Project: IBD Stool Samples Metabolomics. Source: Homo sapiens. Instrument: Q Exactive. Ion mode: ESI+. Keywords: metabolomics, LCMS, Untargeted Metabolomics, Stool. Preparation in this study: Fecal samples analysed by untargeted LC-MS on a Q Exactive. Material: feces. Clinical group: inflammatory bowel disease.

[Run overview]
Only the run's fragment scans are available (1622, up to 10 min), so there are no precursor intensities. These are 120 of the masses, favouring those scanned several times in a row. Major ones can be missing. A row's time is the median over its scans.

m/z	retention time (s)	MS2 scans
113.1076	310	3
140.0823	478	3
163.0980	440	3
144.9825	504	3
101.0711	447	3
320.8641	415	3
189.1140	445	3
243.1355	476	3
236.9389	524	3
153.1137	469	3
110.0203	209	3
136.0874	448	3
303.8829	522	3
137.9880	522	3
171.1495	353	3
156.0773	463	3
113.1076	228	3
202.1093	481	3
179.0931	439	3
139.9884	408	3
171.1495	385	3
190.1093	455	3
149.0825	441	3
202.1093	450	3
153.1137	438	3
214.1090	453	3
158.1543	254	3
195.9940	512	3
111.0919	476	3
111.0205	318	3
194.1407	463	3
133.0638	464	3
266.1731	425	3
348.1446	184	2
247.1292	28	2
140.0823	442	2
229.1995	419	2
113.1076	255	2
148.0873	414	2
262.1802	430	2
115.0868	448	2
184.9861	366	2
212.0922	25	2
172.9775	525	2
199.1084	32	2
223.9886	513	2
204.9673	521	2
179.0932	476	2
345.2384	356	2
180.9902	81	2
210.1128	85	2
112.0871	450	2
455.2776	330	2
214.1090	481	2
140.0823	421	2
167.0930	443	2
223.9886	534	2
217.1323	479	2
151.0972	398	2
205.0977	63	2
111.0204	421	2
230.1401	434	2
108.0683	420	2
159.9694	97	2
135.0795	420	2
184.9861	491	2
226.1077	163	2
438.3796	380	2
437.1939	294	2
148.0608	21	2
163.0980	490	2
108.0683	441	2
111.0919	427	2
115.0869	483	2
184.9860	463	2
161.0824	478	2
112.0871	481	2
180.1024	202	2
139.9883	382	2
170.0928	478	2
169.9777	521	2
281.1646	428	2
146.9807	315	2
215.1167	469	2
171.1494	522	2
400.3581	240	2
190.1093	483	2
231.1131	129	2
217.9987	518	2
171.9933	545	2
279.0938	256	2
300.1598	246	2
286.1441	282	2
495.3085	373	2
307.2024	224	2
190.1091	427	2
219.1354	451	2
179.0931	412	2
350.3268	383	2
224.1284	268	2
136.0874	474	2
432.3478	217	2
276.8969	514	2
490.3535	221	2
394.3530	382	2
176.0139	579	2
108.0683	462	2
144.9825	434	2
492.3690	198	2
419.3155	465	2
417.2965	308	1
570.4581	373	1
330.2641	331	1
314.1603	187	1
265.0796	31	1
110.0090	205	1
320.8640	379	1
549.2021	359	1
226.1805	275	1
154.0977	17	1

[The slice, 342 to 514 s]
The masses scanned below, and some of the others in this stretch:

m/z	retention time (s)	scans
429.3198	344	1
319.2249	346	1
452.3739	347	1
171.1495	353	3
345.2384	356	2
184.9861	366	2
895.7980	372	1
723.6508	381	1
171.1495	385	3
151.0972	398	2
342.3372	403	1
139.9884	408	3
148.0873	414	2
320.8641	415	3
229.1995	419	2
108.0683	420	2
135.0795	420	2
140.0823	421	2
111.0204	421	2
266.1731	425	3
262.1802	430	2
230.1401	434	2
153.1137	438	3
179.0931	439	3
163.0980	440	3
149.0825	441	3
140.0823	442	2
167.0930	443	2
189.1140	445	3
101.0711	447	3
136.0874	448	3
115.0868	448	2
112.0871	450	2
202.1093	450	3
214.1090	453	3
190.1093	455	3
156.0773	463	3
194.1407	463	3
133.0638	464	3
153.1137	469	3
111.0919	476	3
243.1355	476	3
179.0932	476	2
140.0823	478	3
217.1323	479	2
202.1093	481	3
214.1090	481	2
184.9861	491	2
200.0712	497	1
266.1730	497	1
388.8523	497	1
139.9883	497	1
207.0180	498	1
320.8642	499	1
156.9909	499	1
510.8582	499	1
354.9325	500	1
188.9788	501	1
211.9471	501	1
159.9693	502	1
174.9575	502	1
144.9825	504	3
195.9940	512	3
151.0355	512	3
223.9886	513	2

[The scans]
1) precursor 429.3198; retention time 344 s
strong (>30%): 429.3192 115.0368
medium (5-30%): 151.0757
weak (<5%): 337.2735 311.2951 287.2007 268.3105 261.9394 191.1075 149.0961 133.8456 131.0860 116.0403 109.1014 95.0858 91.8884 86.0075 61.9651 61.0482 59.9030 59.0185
Ion C22H46NaO6+, likely [M+Na]+ of C22H46O6; structure open. Confidence 0.91.
Assigned peaks: 429.3192 precursor; 337.2735 C21H37O3+; 311.2951 C20H39O2+; 151.0757 C9H11O2+; 149.0961 C10H13O+; 115.0368 C3H8NaO3+

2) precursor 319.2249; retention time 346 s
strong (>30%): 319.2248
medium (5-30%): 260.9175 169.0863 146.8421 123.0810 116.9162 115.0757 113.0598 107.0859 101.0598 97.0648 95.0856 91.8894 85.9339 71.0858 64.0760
The ion is C18H32NaO3+. Another ion of the same compound would help confirm this. Confidence 0.97.
Assigned peaks: 319.2248 precursor; 169.0863 C9H13O3+; 123.0810 C8H11O+; 115.0757 C6H11O2+; 113.0598 C6H9O2+; 107.0859 C8H11+; 101.0598 C5H9O2+; 97.0648 C6H9O+; 95.0856 C7H11+; 71.0858 C5H11+

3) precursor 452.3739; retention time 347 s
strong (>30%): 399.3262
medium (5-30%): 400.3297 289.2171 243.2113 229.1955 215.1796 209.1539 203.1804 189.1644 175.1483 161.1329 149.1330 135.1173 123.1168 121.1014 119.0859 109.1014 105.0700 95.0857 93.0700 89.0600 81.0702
Level 3: related to the [M+NH4]+ ion of ChenoDeoxyCholic acid, CC(CCC(=O)O)C1CCC2C3C(O)CC4CC(O)CCC4(C)C3CCC12C, with +C3H6 (+42.0470 Da). That gives C27H46O4 ([M+NH4]+). The scaffold is a hypothesis.
Assigned peaks: 399.3262 C27H43O2+ (loss of 2 H2O + NH3); 243.2113 C18H27+; 229.1955 C17H25+; 215.1796 C16H23+; 203.1804 C15H23+; 189.1644 C14H21+; 175.1483 C13H19+; 161.1329 C12H17+; 149.1330 C11H17+; 135.1173 C10H15+; 123.1168 C9H15+; 121.1014 C9H13+; 119.0859 C9H11+; 109.1014 C8H13+; 105.0700 C8H9+; 95.0857 C7H11+; 93.0700 C7H9+; 81.0702 C6H9+

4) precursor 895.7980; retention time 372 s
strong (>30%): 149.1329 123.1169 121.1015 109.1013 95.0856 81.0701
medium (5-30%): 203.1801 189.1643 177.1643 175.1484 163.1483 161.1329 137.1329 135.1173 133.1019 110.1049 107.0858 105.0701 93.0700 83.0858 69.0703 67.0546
By mass alone: 163.1483 C12H19+, 161.1329 C12H17+, 149.1329 C11H17+, 137.1329 C10H17+, 135.1173 C10H15+, 133.1019 C10H13+, 123.1169 C9H15+, 121.1015 C9H13+, 109.1013 C8H13+, 107.0858 C8H11+, 105.0701 C8H9+, 95.0856 C7H11+, 93.0700 C7H9+, 83.0858 C6H11+, 81.0701 C6H9+, 69.0703 C5H9+, 67.0546 C5H7+.

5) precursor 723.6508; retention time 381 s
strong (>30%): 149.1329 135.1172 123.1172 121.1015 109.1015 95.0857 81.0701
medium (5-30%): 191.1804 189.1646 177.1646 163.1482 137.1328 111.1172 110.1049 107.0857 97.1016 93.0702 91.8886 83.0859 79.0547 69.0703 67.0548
Ion C45H87O6+; neutral C45H86O6, RDBE 3; structure open.
Assigned peaks: 191.1804 C14H23+; 189.1646 C14H21+; 177.1646 C13H21+; 163.1482 C12H19+; 149.1329 C11H17+; 137.1328 C10H17+; 135.1172 C10H15+; 123.1172 C9H15+; 121.1015 C9H13+; 111.1172 C8H15+; 109.1015 C8H13+; 107.0857 C8H11+; 97.1016 C7H13+; 95.0857 C7H11+; 93.0702 C7H9+; 83.0859 C6H11+; 81.0701 C6H9+; 79.0547 C6H7+; 69.0703 C5H9+; 67.0548 C5H7+

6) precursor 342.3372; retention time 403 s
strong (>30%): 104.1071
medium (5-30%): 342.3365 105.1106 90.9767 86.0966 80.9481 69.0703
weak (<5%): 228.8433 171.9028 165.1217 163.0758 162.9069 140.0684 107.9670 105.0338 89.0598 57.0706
Ion C21H44NO2+, likely [M+H]+ of C21H43NO2; structure open. Confidence 0.92.
Assigned peaks: 342.3365 precursor; 104.1071 C5H14NO+; 86.0966 C5H12N+; 69.0703 C5H9+

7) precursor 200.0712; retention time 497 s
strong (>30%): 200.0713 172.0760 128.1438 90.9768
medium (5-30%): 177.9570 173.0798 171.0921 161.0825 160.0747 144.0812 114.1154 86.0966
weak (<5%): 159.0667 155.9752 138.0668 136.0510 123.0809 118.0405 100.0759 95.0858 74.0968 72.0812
Mass differences fit CO to 172.0760. By mass alone: 144.0812 C10H10N+.

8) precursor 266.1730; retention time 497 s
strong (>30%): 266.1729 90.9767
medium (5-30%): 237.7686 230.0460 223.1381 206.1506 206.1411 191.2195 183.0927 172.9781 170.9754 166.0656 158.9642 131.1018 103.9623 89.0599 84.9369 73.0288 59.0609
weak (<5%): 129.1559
The ion is C13H25NNaO3+. Another ion of the same compound would help confirm this. Much of the strong signal is not assigned to this ion.

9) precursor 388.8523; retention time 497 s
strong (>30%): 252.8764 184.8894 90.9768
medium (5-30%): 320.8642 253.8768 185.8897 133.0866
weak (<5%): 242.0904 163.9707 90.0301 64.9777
Likely inorganic or metal-containing ion. Confidence 0.80.

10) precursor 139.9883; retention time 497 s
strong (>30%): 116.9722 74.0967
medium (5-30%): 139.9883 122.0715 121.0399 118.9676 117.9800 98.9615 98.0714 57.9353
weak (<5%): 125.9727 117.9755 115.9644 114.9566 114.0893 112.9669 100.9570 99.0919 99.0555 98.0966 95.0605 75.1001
Likely inorganic or metal-containing ion. This scan alone may not settle the call. Confidence 0.78.

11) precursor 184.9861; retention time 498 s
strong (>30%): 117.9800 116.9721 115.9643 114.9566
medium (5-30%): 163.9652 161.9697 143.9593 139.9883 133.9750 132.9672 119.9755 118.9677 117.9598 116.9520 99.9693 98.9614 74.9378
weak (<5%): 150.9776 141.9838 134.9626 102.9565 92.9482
Likely inorganic or metal-containing ion. Confidence 0.80.

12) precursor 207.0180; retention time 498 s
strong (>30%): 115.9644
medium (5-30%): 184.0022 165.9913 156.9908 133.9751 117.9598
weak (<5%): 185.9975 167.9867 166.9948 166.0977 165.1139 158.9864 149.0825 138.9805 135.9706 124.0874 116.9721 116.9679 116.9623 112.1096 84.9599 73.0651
Likely inorganic or metal-containing ion. Confidence 0.80.

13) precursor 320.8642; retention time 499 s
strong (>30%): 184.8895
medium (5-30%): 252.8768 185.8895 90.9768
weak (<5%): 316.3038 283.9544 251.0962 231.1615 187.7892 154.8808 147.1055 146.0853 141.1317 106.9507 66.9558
Likely inorganic or metal-containing ion. Confidence 0.80.

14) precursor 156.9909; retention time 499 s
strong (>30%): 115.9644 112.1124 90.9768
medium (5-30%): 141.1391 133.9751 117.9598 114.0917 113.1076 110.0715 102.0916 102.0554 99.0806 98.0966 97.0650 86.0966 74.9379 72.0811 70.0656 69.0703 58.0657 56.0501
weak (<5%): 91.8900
Likely inorganic or metal-containing ion. This scan alone may not settle the call. Confidence 0.78.

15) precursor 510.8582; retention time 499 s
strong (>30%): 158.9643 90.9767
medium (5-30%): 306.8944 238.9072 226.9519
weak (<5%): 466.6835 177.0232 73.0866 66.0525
Likely inorganic or metal-containing ion. Confidence 0.80.

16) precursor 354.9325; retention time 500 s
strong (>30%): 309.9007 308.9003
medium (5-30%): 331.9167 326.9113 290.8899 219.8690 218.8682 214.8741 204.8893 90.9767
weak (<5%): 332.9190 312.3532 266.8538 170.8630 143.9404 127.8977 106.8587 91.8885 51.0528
Likely inorganic or metal-containing ion. Confidence 0.80.

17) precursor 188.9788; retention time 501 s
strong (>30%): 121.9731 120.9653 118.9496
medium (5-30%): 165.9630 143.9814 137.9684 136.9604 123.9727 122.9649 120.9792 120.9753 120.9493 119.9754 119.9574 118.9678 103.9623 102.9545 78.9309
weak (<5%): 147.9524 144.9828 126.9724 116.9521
Likely inorganic or metal-containing ion. Confidence 0.80.

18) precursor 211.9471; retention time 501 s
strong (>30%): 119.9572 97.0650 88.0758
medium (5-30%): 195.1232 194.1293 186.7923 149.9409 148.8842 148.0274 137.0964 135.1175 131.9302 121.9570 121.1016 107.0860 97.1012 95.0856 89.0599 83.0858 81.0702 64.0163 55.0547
No confident match or formula.

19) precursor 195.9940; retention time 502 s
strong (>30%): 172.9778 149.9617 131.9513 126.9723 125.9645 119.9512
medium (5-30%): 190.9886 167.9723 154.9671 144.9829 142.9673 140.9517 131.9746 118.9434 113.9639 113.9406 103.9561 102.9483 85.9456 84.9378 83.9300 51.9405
Likely inorganic or metal-containing ion. Confidence 0.80.

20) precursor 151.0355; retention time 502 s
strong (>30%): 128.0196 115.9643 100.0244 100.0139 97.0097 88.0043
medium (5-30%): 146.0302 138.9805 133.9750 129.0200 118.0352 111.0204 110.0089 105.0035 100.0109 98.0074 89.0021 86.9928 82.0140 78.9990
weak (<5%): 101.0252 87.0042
Reads as magnesium adduct ion (MgC5H7N2O2+). This scan alone may not settle the call. Confidence 0.77.

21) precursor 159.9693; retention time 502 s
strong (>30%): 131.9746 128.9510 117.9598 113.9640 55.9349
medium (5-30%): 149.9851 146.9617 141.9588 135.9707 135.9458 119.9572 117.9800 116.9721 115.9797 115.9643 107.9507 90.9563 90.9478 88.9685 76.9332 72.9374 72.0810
Likely inorganic or metal-containing ion. Confidence 0.80.

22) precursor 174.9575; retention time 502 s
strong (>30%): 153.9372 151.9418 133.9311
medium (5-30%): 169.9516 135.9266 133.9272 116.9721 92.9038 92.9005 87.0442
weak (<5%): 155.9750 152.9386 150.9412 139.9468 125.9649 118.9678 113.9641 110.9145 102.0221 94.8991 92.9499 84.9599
Likely inorganic or metal-containing ion. Confidence 0.80.

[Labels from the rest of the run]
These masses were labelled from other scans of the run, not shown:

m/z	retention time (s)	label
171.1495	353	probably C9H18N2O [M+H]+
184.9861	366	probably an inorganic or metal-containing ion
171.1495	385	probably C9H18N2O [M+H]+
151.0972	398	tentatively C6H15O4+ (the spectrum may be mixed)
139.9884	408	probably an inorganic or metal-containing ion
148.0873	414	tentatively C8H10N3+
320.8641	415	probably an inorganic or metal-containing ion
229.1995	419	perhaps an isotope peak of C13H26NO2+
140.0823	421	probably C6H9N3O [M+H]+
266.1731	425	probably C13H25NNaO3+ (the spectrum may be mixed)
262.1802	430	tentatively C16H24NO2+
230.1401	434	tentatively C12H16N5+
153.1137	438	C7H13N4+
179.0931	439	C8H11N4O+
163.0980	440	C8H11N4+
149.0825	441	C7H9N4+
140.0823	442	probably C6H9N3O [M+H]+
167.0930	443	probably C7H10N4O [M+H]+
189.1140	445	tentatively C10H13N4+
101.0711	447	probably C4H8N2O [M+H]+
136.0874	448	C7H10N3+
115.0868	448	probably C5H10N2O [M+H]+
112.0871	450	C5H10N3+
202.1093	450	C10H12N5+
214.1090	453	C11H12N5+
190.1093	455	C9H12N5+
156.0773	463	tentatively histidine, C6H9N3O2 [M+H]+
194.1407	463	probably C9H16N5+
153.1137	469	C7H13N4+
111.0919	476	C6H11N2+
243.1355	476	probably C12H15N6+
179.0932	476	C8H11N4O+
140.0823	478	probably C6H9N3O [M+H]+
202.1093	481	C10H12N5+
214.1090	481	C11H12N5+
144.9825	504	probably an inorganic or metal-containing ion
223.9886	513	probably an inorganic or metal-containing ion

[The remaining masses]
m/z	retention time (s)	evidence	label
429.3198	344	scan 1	probably C22H46O6 [M+Na]+
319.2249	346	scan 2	probably C18H32NaO3+
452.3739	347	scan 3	probably C27H46O4 [M+NH4]+
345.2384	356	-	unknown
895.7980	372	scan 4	unknown
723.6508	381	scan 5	C45H87O6+
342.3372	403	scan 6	probably C21H43NO2 [M+H]+
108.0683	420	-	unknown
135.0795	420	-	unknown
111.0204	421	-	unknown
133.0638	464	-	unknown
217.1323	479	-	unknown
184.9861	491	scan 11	probably an inorganic or metal-containing ion
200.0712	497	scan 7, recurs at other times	unknown (perhaps background, or a peak's tail)
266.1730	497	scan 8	probably C13H25NNaO3+ (the spectrum may be mixed)
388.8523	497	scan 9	probably an inorganic or metal-containing ion
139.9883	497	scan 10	probably an inorganic or metal-containing ion
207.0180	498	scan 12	probably an inorganic or metal-containing ion
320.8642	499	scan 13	probably an inorganic or metal-containing ion
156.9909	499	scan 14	probably an inorganic or metal-containing ion
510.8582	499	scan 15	probably an inorganic or metal-containing ion
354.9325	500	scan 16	probably an inorganic or metal-containing ion
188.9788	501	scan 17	probably an inorganic or metal-containing ion
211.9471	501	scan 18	unknown
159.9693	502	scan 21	probably an inorganic or metal-containing ion
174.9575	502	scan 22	probably an inorganic or metal-containing ion
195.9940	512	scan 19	probably an inorganic or metal-containing ion
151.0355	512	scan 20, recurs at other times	probably a magnesium adduct ion (perhaps background, or a peak's tail)